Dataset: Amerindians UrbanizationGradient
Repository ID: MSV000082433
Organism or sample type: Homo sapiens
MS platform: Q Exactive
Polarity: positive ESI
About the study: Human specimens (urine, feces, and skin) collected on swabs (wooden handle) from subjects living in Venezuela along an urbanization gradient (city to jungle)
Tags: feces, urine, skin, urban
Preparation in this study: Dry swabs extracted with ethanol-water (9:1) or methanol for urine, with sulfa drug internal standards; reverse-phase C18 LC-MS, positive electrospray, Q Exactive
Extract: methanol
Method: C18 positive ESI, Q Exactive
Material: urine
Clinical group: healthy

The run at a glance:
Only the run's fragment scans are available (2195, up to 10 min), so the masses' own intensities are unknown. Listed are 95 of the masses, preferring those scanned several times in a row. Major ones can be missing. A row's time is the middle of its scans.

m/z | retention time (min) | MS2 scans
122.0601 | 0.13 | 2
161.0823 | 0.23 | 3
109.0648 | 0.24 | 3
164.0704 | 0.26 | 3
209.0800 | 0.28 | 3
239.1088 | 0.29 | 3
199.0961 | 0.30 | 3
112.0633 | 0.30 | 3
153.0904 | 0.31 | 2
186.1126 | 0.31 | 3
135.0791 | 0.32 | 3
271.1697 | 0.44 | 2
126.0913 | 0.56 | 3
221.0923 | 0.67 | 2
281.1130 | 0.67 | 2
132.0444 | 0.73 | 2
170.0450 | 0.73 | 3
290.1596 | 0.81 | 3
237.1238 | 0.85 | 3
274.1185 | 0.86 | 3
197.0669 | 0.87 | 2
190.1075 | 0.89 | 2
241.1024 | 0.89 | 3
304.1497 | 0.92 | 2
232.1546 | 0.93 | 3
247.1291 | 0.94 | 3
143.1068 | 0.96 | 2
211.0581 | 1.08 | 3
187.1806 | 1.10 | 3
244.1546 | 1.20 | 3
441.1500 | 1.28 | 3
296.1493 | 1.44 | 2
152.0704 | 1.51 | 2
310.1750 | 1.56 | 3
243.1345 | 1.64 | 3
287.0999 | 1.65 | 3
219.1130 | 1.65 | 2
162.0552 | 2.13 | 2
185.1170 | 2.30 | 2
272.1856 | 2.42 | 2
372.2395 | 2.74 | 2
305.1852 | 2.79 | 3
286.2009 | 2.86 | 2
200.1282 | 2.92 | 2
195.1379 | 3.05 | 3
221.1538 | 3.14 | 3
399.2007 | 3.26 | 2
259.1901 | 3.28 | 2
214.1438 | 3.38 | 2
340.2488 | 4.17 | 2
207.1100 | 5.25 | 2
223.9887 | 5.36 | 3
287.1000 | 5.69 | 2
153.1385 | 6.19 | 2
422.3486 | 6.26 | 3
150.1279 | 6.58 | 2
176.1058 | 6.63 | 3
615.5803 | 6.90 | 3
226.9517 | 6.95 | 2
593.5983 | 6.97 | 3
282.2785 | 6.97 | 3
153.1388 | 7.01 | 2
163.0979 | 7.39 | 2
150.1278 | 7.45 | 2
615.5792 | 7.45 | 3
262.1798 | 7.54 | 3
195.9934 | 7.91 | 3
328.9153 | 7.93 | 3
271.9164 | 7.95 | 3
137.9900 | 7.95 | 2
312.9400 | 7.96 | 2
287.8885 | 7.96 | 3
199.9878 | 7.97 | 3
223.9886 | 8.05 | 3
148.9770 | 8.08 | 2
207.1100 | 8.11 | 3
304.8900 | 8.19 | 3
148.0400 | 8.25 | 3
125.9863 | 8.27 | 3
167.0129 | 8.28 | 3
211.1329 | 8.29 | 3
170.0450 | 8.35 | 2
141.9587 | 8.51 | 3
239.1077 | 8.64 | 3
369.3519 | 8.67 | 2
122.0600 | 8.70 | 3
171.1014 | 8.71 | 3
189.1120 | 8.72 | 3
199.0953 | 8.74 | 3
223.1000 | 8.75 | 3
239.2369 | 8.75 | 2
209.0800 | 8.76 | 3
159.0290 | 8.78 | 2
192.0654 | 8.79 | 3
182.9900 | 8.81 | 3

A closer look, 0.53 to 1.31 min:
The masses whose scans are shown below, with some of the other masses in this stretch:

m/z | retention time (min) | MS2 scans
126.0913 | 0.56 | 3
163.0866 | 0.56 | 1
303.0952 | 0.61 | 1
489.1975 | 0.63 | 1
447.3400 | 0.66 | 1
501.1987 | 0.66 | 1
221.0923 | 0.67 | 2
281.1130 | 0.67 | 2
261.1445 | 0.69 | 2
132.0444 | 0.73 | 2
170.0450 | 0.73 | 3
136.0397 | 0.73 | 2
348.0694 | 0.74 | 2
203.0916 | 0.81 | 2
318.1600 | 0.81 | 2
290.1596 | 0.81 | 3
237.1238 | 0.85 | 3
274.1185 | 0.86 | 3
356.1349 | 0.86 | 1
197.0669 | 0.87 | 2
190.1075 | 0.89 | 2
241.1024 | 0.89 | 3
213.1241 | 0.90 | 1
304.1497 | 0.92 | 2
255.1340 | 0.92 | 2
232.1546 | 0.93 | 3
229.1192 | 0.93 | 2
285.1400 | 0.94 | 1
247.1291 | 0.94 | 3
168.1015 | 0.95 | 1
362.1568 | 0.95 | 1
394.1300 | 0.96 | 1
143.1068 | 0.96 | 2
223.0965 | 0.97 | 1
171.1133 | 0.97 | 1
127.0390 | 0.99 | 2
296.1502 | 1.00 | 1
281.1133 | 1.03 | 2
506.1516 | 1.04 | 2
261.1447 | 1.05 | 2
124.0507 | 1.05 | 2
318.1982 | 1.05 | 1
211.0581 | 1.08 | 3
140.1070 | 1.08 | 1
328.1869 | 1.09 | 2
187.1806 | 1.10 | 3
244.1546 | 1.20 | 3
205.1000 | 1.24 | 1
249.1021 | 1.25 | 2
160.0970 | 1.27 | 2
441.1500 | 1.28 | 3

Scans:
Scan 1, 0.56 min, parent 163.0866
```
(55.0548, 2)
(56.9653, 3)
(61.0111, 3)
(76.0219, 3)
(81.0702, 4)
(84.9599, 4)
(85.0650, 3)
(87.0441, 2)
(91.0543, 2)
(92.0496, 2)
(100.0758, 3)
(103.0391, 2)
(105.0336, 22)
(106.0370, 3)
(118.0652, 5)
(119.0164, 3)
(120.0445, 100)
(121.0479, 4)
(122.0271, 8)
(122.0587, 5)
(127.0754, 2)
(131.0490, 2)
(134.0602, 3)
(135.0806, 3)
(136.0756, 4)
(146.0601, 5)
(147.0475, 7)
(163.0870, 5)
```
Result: Likely formula C9H10N2O ([M+H]+, ion C9H11N2O+).
Structure candidates for C9H10N2O [M+H]+, most likely first:
- 2-amino-1-(4-aminophenyl)prop-2-en-1-one, C=C(N)C(=O)c1ccc(N)cc1 0.13
- 2-(4,5-dihydro-1H-imidazol-2-yl)phenol, Oc1ccccc1C1=NCCN1 0.06
- (4-aminophenyl)-(aziridin-1-yl)methanone, Nc1ccc(C(=O)N2CC2)cc1 (in silico) 0.06
- something else 0.75
Peaks:
- 81.0702: C6H9+ (loss of C3H2N2O)
- 105.0336: C7H5O+ (loss of C2H6N2)
- 118.0652: C8H8N+ (loss of CH3NO)
- 120.0445: C7H6NO+ (loss of C2H5N)
- 136.0756: C8H10NO+ (loss of HCN)
- 146.0601: C9H8NO+ (loss of NH3)
- 163.0870: C9H11N2O+ (precursor)

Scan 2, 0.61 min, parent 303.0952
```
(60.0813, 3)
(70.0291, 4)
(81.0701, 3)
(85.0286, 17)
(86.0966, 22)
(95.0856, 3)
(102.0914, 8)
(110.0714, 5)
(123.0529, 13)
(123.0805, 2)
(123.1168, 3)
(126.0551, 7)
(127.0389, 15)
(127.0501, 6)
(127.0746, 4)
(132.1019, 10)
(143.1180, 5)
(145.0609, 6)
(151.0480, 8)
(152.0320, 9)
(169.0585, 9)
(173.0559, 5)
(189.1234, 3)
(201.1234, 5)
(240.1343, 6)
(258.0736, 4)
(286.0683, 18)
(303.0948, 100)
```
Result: Likely formula C13H16N2O5 ([M+Na]+, ion C13H16N2NaO5+). Class: Carboxylic acids and derivatives.
Structure candidates for C13H16N2O5 [M+Na]+, most likely first:
- 3-hydroxyphenylacetoylglutamine, NC(=O)CCC(NC(=O)Cc1cccc(O)c1)C(=O)O 0.13
- NC(=O)CCC(NC(=O)Cc1ccc(O)cc1)C(=O)O (in silico) 0.03
- something else 0.84
Peaks:
- 60.0813: C3H10N+
- 70.0291: C3H4NO+
- 81.0701: C6H9+
- 85.0286: C4H5O2+
- 86.0966: C5H12N+
- 95.0856: C7H11+
- 102.0914: C5H12NO+
- 123.0529: C4H8N2NaO+ (loss of C9H8O4)
- 123.0805: C8H11O+ (loss of C5H5N2NaO4)
- 123.1168: C9H15+ (loss of C4HN2NaO5)
- 126.0551: C6H8NO2+ (loss of C7H8NNaO3)
- 127.0389: C6H7O3+ (loss of C7H9N2NaO2)
- 127.0501: C5H7N2O2+ (loss of C8H9NaO3)
- 127.0746: C7H11O2+ (loss of C6H5N2NaO3)
- 145.0609: C5H9N2O3+ (loss of C8H7NaO2)
- 151.0480: C5H8N2NaO2+ (loss of C8H8O3)
- 152.0320: C5H7NNaO3+ (loss of C8H9NO2)
- 169.0585: C5H10N2NaO3+ (loss of C8H6O2)
- 173.0559: C6H9N2O4+ (loss of C7H7NaO)
- 258.0736: C12H13NNaO4+ (loss of CH3NO)
- 286.0683: C13H13NNaO5+ (loss of NH3)
- 303.0948: C13H16N2NaO5+ (precursor)

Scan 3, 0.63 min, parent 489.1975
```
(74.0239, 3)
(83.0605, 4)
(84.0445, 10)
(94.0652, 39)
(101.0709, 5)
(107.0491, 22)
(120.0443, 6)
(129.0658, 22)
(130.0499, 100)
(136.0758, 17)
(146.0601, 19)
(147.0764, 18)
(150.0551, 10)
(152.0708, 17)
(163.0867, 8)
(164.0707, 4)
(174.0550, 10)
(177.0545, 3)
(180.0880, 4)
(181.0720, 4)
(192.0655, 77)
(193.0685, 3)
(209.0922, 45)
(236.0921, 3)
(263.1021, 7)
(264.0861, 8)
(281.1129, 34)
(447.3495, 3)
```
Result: By mass alone: 147.0764 C5H11N2O3+, 130.0499 C5H8NO3+, 129.0658 C5H9N2O2+, 94.0652 C6H8N+, 84.0445 C4H6NO+. Ranked ion formulas (unconfirmed): C23H29N4O8+, score 0.09.

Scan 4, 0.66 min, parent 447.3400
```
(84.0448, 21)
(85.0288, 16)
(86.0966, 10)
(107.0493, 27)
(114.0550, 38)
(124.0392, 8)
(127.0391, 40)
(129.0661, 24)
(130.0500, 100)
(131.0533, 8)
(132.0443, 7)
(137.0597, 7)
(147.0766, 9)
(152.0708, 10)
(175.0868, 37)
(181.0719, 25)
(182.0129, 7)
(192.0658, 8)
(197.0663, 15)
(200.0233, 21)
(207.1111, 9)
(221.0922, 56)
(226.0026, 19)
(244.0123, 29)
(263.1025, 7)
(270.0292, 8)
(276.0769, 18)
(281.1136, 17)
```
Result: By mass alone: 152.0708 C8H10NO2+, 147.0766 C5H11N2O3+, 130.0500 C5H8NO3+, 129.0661 C5H9N2O2+, 114.0550 C5H8NO2+, 107.0493 C7H7O+, 86.0966 C5H12N+, 85.0288 C4H5O2+, 84.0448 C4H6NO+.

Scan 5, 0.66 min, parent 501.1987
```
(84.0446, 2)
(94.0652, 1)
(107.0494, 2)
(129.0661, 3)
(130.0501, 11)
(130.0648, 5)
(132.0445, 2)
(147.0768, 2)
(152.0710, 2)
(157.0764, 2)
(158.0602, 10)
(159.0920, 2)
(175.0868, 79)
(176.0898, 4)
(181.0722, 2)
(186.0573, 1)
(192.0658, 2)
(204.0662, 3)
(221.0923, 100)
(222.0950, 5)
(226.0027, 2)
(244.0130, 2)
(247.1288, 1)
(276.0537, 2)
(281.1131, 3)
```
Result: Best ion formula, uncertain: C24H29N4O8+.
Peaks:
- 130.0501: C5H8NO3+
- 130.0648: C9H8N+
- 158.0602: C10H8NO+
- 175.0868: C10H11N2O+
- 221.0923: C11H13N2O3+

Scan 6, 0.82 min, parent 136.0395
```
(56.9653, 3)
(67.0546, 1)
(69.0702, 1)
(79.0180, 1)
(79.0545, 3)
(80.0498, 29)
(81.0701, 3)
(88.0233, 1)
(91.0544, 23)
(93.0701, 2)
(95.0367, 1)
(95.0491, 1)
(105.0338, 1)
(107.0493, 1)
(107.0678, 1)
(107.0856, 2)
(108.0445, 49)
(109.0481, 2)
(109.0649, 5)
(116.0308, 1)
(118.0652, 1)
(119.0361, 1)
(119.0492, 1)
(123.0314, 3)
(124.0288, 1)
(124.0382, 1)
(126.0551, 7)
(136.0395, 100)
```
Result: Composition C7H6NO2+; not identified further.
Peaks:
- 80.0498: C5H6N+ (loss of C2O2)
- 108.0445: C6H6NO+ (loss of CO)
- 136.0395: C7H6NO2+ (precursor)

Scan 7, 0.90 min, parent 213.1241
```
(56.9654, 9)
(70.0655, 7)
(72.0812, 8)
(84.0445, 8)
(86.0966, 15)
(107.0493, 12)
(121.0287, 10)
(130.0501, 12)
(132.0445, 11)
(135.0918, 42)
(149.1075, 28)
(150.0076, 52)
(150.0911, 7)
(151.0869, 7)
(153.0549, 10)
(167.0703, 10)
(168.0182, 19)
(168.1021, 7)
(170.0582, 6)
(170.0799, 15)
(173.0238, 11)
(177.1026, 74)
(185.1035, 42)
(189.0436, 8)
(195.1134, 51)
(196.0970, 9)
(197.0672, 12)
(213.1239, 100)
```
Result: Likely formula C10H16N2O3 ([M+H]+, ion C10H17N2O3+). A better scan would help confirm this.
Peaks:
- 70.0655: C4H8N+ (loss of C6H9NO3)
- 72.0812: C4H10N+ (loss of C6H7NO3)
- 84.0445: C4H6NO+ (loss of C6H11NO2)
- 86.0966: C5H12N+ (loss of C5H5NO3)
- 107.0493: C7H7O+ (loss of C3H10N2O2)
- 121.0287: C7H5O2+
- 130.0501: C5H8NO3+ (loss of C5H9N)
- 132.0445: C8H6NO+
- 135.0918: C8H11N2+ (loss of C2H6O3)
- 149.1075: C9H13N2+ (loss of CH2O2 + H2O)
- 150.0911: C9H12NO+ (loss of CH5NO2)
- 151.0869: C8H11N2O+ (loss of C2H6O2)
- 153.0549: C8H9O3+ (loss of C2H8N2)
- 167.0703: C9H11O3+ (loss of CH6N2)
- 168.1021: C9H14NO2+ (loss of CH3NO)
- 177.1026: C10H13N2O+ (loss of 2 H2O)
- 195.1134: C10H15N2O2+ (loss of H2O)
- 196.0970: C10H14NO3+ (loss of NH3)
- 213.1239: C10H17N2O3+ (precursor)

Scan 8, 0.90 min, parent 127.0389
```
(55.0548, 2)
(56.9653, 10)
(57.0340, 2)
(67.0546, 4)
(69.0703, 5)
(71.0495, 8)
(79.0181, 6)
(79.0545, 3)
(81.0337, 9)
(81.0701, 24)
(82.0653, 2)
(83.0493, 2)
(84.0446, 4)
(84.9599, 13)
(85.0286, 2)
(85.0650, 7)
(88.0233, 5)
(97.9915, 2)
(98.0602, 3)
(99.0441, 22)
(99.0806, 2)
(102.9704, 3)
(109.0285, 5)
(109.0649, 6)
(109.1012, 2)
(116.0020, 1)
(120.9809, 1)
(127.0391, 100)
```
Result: Composition C6H7O3+; not identified further. A better scan would help confirm this.

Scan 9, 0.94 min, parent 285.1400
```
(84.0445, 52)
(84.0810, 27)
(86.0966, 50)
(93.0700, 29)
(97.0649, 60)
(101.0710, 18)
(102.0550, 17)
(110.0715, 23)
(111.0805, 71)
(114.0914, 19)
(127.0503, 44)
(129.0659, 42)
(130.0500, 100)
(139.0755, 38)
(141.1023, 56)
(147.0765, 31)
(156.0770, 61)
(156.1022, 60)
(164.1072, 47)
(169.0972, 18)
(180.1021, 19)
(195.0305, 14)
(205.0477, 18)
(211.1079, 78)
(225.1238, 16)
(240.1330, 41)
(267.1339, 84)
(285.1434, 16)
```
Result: By mass alone: 164.1072 C10H14NO+, 156.1022 C8H14NO2+, 147.0765 C5H11N2O3+, 129.0659 C5H9N2O2+, 127.0503 C5H7N2O2+, 102.0550 C4H8NO2+, 101.0710 C4H9N2O+, 93.0700 C7H9+, 86.0966 C5H12N+, 84.0810 C5H10N+, 84.0445 C4H6NO+.

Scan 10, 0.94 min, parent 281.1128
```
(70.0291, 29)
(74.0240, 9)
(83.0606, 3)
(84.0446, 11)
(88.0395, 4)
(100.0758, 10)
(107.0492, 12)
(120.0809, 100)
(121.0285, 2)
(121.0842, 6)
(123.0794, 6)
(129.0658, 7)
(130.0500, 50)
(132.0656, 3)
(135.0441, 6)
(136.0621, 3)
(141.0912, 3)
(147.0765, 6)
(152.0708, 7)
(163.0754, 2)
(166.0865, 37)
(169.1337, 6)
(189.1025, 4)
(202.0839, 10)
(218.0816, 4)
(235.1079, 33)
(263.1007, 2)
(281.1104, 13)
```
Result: Likely formula C13H16N2O5 ([M+H]+, ion C13H17N2O5+). Class: Carboxylic acids and derivatives.
Structure candidates for C13H16N2O5 [M+H]+, most likely first:
- 3-hydroxyphenylacetoylglutamine, NC(=O)CCC(NC(=O)Cc1cccc(O)c1)C(=O)O 0.10
- NC(=O)CCC(NC(=O)Cc1ccc(O)cc1)C(=O)O (in silico) 0.06
- something else 0.84
Peaks:
- 70.0291: C3H4NO+
- 74.0240: C2H4NO2+
- 84.0446: C4H6NO+ (loss of C9H11NO4)
- 100.0758: C5H10NO+ (loss of C8H7NO4)
- 107.0492: C7H7O+ (loss of C6H10N2O4)
- 120.0809: C8H10N+ (loss of C5H7NO5)
- 129.0658: C5H9N2O2+ (loss of C8H8O3)
- 130.0500: C5H8NO3+ (loss of C8H9NO2)
- 135.0441: C8H7O2+ (loss of C5H10N2O3)
- 147.0765: C5H11N2O3+ (loss of C8H6O2)
- 152.0708: C8H10NO2+ (loss of C5H7NO3)
- 166.0865: C9H12NO2+ (loss of C4H5NO3)
- 235.1079: C12H15N2O3+ (loss of CH2O2)
- 281.1104: C13H17N2O5+ (precursor)

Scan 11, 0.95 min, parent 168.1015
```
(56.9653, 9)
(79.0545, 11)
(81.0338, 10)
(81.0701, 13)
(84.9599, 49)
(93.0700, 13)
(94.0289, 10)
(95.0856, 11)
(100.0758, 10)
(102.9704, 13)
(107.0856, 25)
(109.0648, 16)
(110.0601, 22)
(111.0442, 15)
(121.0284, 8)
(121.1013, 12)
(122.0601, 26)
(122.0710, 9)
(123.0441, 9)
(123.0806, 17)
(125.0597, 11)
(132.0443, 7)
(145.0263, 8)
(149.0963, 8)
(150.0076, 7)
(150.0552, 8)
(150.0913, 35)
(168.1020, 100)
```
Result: Composition C9H14NO2+; not identified further.
Structure candidates for C9H13NO2 [M+H]+, most likely first:
- pyrithyldione, CCC1(CC)C(=O)C=CN=C1O 0.48
- Azaspirodecanedione, O=C1CC2(CCCC2)CC(=O)N1 0.04
- 4-(3-hydroxypropylamino)phenol, OCCCNc1ccc(O)cc1 0.03
- something else 0.45
Peaks:
- 79.0545: C6H7+ (loss of C3H7NO2)
- 81.0338: C5H5O+ (loss of C4H9NO)
- 81.0701: C6H9+ (loss of C3H5NO2)
- 93.0700: C7H9+ (loss of C2H5NO2)
- 94.0289: C5H4NO+ (loss of C4H10O)
- 95.0856: C7H11+ (loss of C2H3NO2)
- 100.0758: C5H10NO+ (loss of C4H4O)
- 107.0856: C8H11+ (loss of CH3NO2)
- 109.0648: C7H9O+ (loss of C2H5NO)
- 110.0601: C6H8NO+ (loss of C3H6O)
- 111.0442: C6H7O2+ (loss of C3H7N)
- 122.0601: C7H8NO+ (loss of C2H6O)
- 123.0441: C7H7O2+ (loss of C2H7N)
- 123.0806: C8H11O+ (loss of CH3NO)
- 125.0597: C7H9O2+ (loss of C2H5N)
- 150.0913: C9H12NO+ (loss of H2O)
- 168.1020: C9H14NO2+ (precursor)

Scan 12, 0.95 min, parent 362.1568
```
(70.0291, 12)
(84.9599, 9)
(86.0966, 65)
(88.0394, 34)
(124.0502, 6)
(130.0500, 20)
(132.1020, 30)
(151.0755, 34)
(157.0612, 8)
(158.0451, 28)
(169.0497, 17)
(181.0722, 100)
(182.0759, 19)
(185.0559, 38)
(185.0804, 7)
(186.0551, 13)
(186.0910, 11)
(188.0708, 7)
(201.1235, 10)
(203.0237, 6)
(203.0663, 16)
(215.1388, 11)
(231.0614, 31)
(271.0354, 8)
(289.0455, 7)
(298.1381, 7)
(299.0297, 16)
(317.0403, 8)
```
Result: Likely formula C14H23N3O8 ([M+H]+, ion C14H24N3O8+). Class: Polypeptides.
Structure candidates for C14H23N3O8 [M+H]+, most likely first:
- Asp-Asp-Ile, CCC(C)C(NC(=O)C(CC(=O)O)NC(=O)C(N)CC(=O)O)C(=O)O 0.13
- Asp-Asp-Leu, CC(C)CC(NC(=O)C(CC(=O)O)NC(=O)C(N)CC(=O)O)C(=O)O 0.11
- something else 0.76
Peaks:
- 70.0291: C3H4NO+
- 86.0966: C5H12N+
- 88.0394: C3H6NO2+
- 124.0502: C5H6N3O+
- 130.0500: C5H8NO3+
- 132.1020: C6H14NO2+
- 151.0755: C9H11O2+
- 157.0612: C6H9N2O3+
- 158.0451: C6H8NO4+
- 169.0497: C8H9O4+ (loss of C6H15N3O4)
- 185.0559: C7H9N2O4+ (loss of C7H15NO4)
- 185.0804: C9H13O4+ (loss of C5H11N3O4)
- 186.0551: C11H8NO2+
- 186.0910: C12H12NO+
- 188.0708: C11H10NO2+
- 201.1235: C9H17N2O3+ (loss of C5H7NO5)
- 203.0663: C7H11N2O5+ (loss of C7H13NO3)
- 215.1388: C10H19N2O3+ (loss of C4H5NO5)
- 231.0614: C8H11N2O6+ (loss of C6H13NO2)

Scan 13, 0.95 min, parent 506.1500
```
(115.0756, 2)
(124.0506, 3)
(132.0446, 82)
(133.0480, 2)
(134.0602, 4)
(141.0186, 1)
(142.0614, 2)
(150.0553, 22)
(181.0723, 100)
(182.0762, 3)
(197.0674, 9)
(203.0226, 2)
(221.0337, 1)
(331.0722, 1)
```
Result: Best ion formula, uncertain: C21H24N5O10+.
Structure candidates for C21H23N5O10 [M+H]+, most likely first:
- Cn1c(=O)c2c(ncn2CNc2ccccc2C(=O)OC2OC(C(=O)O)C(O)C(O)C2O)n(C)c1=O (in silico) 0.16
- something else 0.84
Peaks:
- 132.0446: C8H6NO+
- 150.0553: C8H8NO2+
- 181.0723: C7H9N4O2+
- 197.0674: C7H9N4O3+

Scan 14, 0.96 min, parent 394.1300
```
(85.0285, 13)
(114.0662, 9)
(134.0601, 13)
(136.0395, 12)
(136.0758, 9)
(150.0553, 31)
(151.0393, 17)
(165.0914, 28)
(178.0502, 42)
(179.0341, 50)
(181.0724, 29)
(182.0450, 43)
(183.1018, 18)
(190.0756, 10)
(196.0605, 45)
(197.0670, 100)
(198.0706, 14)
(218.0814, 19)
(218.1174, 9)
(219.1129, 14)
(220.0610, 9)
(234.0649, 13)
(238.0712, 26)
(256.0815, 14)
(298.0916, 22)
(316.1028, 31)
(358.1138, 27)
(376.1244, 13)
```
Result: By mass alone: 114.0662 C4H8N3O+, 85.0285 C4H5O2+.

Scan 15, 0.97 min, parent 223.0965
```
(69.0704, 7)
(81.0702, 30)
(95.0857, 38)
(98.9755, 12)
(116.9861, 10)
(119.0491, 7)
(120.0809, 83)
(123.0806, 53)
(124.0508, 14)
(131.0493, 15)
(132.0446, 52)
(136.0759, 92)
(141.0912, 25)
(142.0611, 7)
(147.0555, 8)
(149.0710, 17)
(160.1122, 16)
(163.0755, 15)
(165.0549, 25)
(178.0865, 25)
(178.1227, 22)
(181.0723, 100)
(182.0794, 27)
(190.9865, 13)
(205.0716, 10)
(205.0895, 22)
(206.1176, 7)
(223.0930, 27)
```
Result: Precursor loses C2H4O2 to 163.0755. By mass alone: 160.1122 C11H14N+, 120.0809 C8H10N+, 95.0857 C7H11+, 81.0702 C6H9+, 69.0704 C5H9+.

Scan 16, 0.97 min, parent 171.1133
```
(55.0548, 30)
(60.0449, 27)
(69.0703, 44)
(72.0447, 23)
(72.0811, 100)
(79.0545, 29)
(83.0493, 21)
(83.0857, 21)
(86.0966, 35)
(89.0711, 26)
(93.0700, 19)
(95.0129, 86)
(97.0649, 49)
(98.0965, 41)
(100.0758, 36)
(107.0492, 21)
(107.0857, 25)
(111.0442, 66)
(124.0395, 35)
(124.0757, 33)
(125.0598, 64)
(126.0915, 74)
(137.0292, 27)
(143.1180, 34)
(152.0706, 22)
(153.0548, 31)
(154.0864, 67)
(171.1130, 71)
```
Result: Likely formula C8H14N2O2 ([M+H]+, ion C8H15N2O2+).
Structure candidates for C8H14N2O2 [M+H]+, most likely first:
- 2-methyl-5-propan-2-yl-2,5-dihydropyrazine-3,6-diol, CC1N=C(O)C(C(C)C)N=C1O 0.38
- something else 0.62
Peaks:
- 55.0548: C4H7+ (loss of C4H8N2O2)
- 60.0449: C2H6NO+ (loss of C6H9NO)
- 69.0703: C5H9+ (loss of C3H6N2O2)
- 72.0447: C3H6NO+ (loss of C5H9NO)
- 72.0811: C4H10N+ (loss of C4H5NO2)
- 79.0545: C6H7+ (loss of C2H8N2O2)
- 83.0493: C5H7O+ (loss of C3H8N2O)
- 83.0857: C6H11+ (loss of C2H4N2O2)
- 86.0966: C5H12N+ (loss of C3H3NO2)
- 89.0711: C3H9N2O+ (loss of C5H6O)
- 93.0700: C7H9+ (loss of CH6N2O2)
- 97.0649: C6H9O+ (loss of C2H6N2O)
- 98.0965: C6H12N+ (loss of C2H3NO2)
- 100.0758: C5H10NO+ (loss of C3H5NO)
- 107.0492: C7H7O+
- 111.0442: C6H7O2+ (loss of C2H8N2)
- 124.0757: C7H10NO+ (loss of CH5NO)
- 125.0598: C7H9O2+ (loss of CH6N2)
- 126.0915: C7H12NO+ (loss of CH3NO)
- 143.1180: C7H15N2O+ (loss of CO)
- 154.0864: C8H12NO2+ (loss of NH3)
- 171.1130: C8H15N2O2+ (precursor)

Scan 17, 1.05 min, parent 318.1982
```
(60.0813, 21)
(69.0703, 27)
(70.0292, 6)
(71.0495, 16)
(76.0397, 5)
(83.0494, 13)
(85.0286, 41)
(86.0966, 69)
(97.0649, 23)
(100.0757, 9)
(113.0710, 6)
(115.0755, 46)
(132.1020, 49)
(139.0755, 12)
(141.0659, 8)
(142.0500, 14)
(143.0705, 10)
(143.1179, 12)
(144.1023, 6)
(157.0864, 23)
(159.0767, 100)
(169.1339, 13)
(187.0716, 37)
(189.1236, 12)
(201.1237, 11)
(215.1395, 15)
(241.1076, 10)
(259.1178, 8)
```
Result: By mass alone: 113.0710 C5H9N2O+, 97.0649 C6H9O+, 86.0966 C5H12N+, 85.0286 C4H5O2+, 83.0494 C5H7O+, 76.0397 C2H6NO2+, 71.0495 C4H7O+, 70.0292 C3H4NO+, 69.0703 C5H9+, 60.0813 C3H10N+.

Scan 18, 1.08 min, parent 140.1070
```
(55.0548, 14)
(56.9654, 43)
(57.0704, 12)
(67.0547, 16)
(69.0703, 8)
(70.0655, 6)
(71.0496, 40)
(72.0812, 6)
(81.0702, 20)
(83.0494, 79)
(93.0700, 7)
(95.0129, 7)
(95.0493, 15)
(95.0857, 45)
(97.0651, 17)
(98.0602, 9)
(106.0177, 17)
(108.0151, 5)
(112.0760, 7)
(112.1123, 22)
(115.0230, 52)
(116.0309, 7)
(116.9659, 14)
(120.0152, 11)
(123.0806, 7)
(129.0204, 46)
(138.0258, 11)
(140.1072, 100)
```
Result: Composition C8H14NO+; not identified further.
Peaks:
- 55.0548: C4H7+ (loss of C4H7NO)
- 57.0704: C4H9+ (loss of C4H5NO)
- 67.0547: C5H7+ (loss of C3H7NO)
- 69.0703: C5H9+ (loss of C3H5NO)
- 70.0655: C4H8N+ (loss of C4H6O)
- 71.0496: C4H7O+ (loss of C4H7N)
- 72.0812: C4H10N+ (loss of C4H4O)
- 81.0702: C6H9+ (loss of C2H5NO)
- 83.0494: C5H7O+ (loss of C3H7N)
- 93.0700: C7H9+ (loss of CH5NO)
- 95.0493: C6H7O+ (loss of C2H7N)
- 95.0857: C7H11+ (loss of CH3NO)
- 97.0651: C6H9O+ (loss of C2H5N)
- 98.0602: C5H8NO+ (loss of C3H6)
- 112.0760: C6H10NO+ (loss of C2H4)
- 112.1123: C7H14N+ (loss of CO)
- 123.0806: C8H11O+ (loss of NH3)
- 140.1072: C8H14NO+ (precursor)

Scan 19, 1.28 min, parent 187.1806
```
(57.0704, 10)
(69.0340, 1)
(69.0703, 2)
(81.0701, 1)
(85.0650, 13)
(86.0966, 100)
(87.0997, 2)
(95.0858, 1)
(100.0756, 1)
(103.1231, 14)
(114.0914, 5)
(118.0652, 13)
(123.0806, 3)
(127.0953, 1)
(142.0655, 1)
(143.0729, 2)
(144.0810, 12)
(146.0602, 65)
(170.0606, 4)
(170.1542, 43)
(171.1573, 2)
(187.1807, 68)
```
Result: Likely formula C10H22N2O ([M+H]+, ion C10H23N2O+). Class: Carboximidic acids and derivatives.
Structure candidates for C10H22N2O [M+H]+, most likely first:
- C5:0 Cadaverine, CCCCC(=O)NCCCCCN (in silico) 0.08
- N-(5-aminopentyl)-3-methylbutanamide, CC(C)CC(=O)NCCCCCN (in silico) 0.04
- something else 0.88
Peaks:
- 57.0704: C4H9+ (loss of C6H14N2O)
- 85.0650: C5H9O+ (loss of C5H14N2)
- 86.0966: C5H12N+ (loss of C5H11NO)
- 103.1231: C5H15N2+ (loss of C5H8O)
- 114.0914: C6H12NO+ (loss of C4H11N)
- 170.1542: C10H20NO+ (loss of NH3)
- 187.1807: C10H23N2O+ (precursor)

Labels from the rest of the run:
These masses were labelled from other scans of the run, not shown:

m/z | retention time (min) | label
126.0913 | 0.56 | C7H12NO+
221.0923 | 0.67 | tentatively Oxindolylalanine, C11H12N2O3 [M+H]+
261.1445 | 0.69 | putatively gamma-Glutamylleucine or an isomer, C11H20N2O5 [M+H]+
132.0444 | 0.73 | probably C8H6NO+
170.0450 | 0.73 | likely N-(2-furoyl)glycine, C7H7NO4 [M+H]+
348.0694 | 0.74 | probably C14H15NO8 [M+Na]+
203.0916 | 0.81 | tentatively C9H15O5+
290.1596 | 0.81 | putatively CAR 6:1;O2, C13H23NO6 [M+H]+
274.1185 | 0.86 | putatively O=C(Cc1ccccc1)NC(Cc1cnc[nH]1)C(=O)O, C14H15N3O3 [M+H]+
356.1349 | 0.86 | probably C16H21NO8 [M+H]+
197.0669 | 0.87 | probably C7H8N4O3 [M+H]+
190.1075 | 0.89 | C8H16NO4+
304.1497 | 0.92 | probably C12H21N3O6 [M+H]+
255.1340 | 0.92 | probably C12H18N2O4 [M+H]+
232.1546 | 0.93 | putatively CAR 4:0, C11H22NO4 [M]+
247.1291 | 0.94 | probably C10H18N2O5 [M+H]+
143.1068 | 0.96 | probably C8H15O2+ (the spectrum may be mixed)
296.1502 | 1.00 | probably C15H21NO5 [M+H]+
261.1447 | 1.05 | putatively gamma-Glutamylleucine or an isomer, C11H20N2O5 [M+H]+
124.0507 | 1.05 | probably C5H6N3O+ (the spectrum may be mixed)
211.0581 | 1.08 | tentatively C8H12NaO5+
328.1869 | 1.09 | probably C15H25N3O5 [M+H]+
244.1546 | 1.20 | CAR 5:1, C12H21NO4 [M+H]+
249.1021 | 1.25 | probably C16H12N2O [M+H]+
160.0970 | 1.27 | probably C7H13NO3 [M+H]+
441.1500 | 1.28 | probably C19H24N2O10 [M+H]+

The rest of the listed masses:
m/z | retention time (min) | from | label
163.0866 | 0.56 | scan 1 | probably C9H10N2O [M+H]+
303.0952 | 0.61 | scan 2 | probably C13H16N2O5 [M+Na]+
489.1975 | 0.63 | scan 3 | unlabelled
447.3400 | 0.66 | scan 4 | unlabelled
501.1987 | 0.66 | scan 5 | tentatively C24H29N4O8+
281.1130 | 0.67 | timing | probably [M+H]+ of the molecule that gives 303.0952 (C13H16N2O5)
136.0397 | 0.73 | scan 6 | C7H6NO2+
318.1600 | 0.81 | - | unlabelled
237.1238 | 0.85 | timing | probably [M+H-H2O]+ of the molecule that gives 255.1340 (C12H18N2O4)
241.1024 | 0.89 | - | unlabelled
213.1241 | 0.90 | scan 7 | probably C10H16N2O3 [M+H]+
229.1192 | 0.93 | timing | probably [M+H-H2O]+ of the molecule that gives 247.1291 (C10H18N2O5)
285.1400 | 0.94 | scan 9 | unlabelled
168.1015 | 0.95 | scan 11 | C9H14NO2+
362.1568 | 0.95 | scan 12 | probably C14H23N3O8 [M+H]+
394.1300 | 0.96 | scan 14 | unlabelled
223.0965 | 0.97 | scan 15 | unlabelled
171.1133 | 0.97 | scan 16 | probably C8H14N2O2 [M+H]+
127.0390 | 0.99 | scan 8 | probably C6H7O3+
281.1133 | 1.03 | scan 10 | probably C13H16N2O5 [M+H]+
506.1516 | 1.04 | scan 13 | tentatively C21H24N5O10+
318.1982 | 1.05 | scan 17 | unlabelled
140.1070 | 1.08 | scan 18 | C8H14NO+
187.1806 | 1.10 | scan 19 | probably C10H22N2O [M+H]+
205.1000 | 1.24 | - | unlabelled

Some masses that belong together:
- At 0.61 min, 2 masses probably come from one molecule, C13H16N2O5: 303.0952 [M+Na]+ and 281.1130 [M+H]+.
- At 0.92 min, 2 masses probably come from one molecule, C12H18N2O4: 255.1340 [M+H]+ and 237.1238 [M+H-H2O]+.
- At 0.94 min, 2 masses probably come from one molecule, C10H18N2O5: 247.1291 [M+H]+ and 229.1192 [M+H-H2O]+.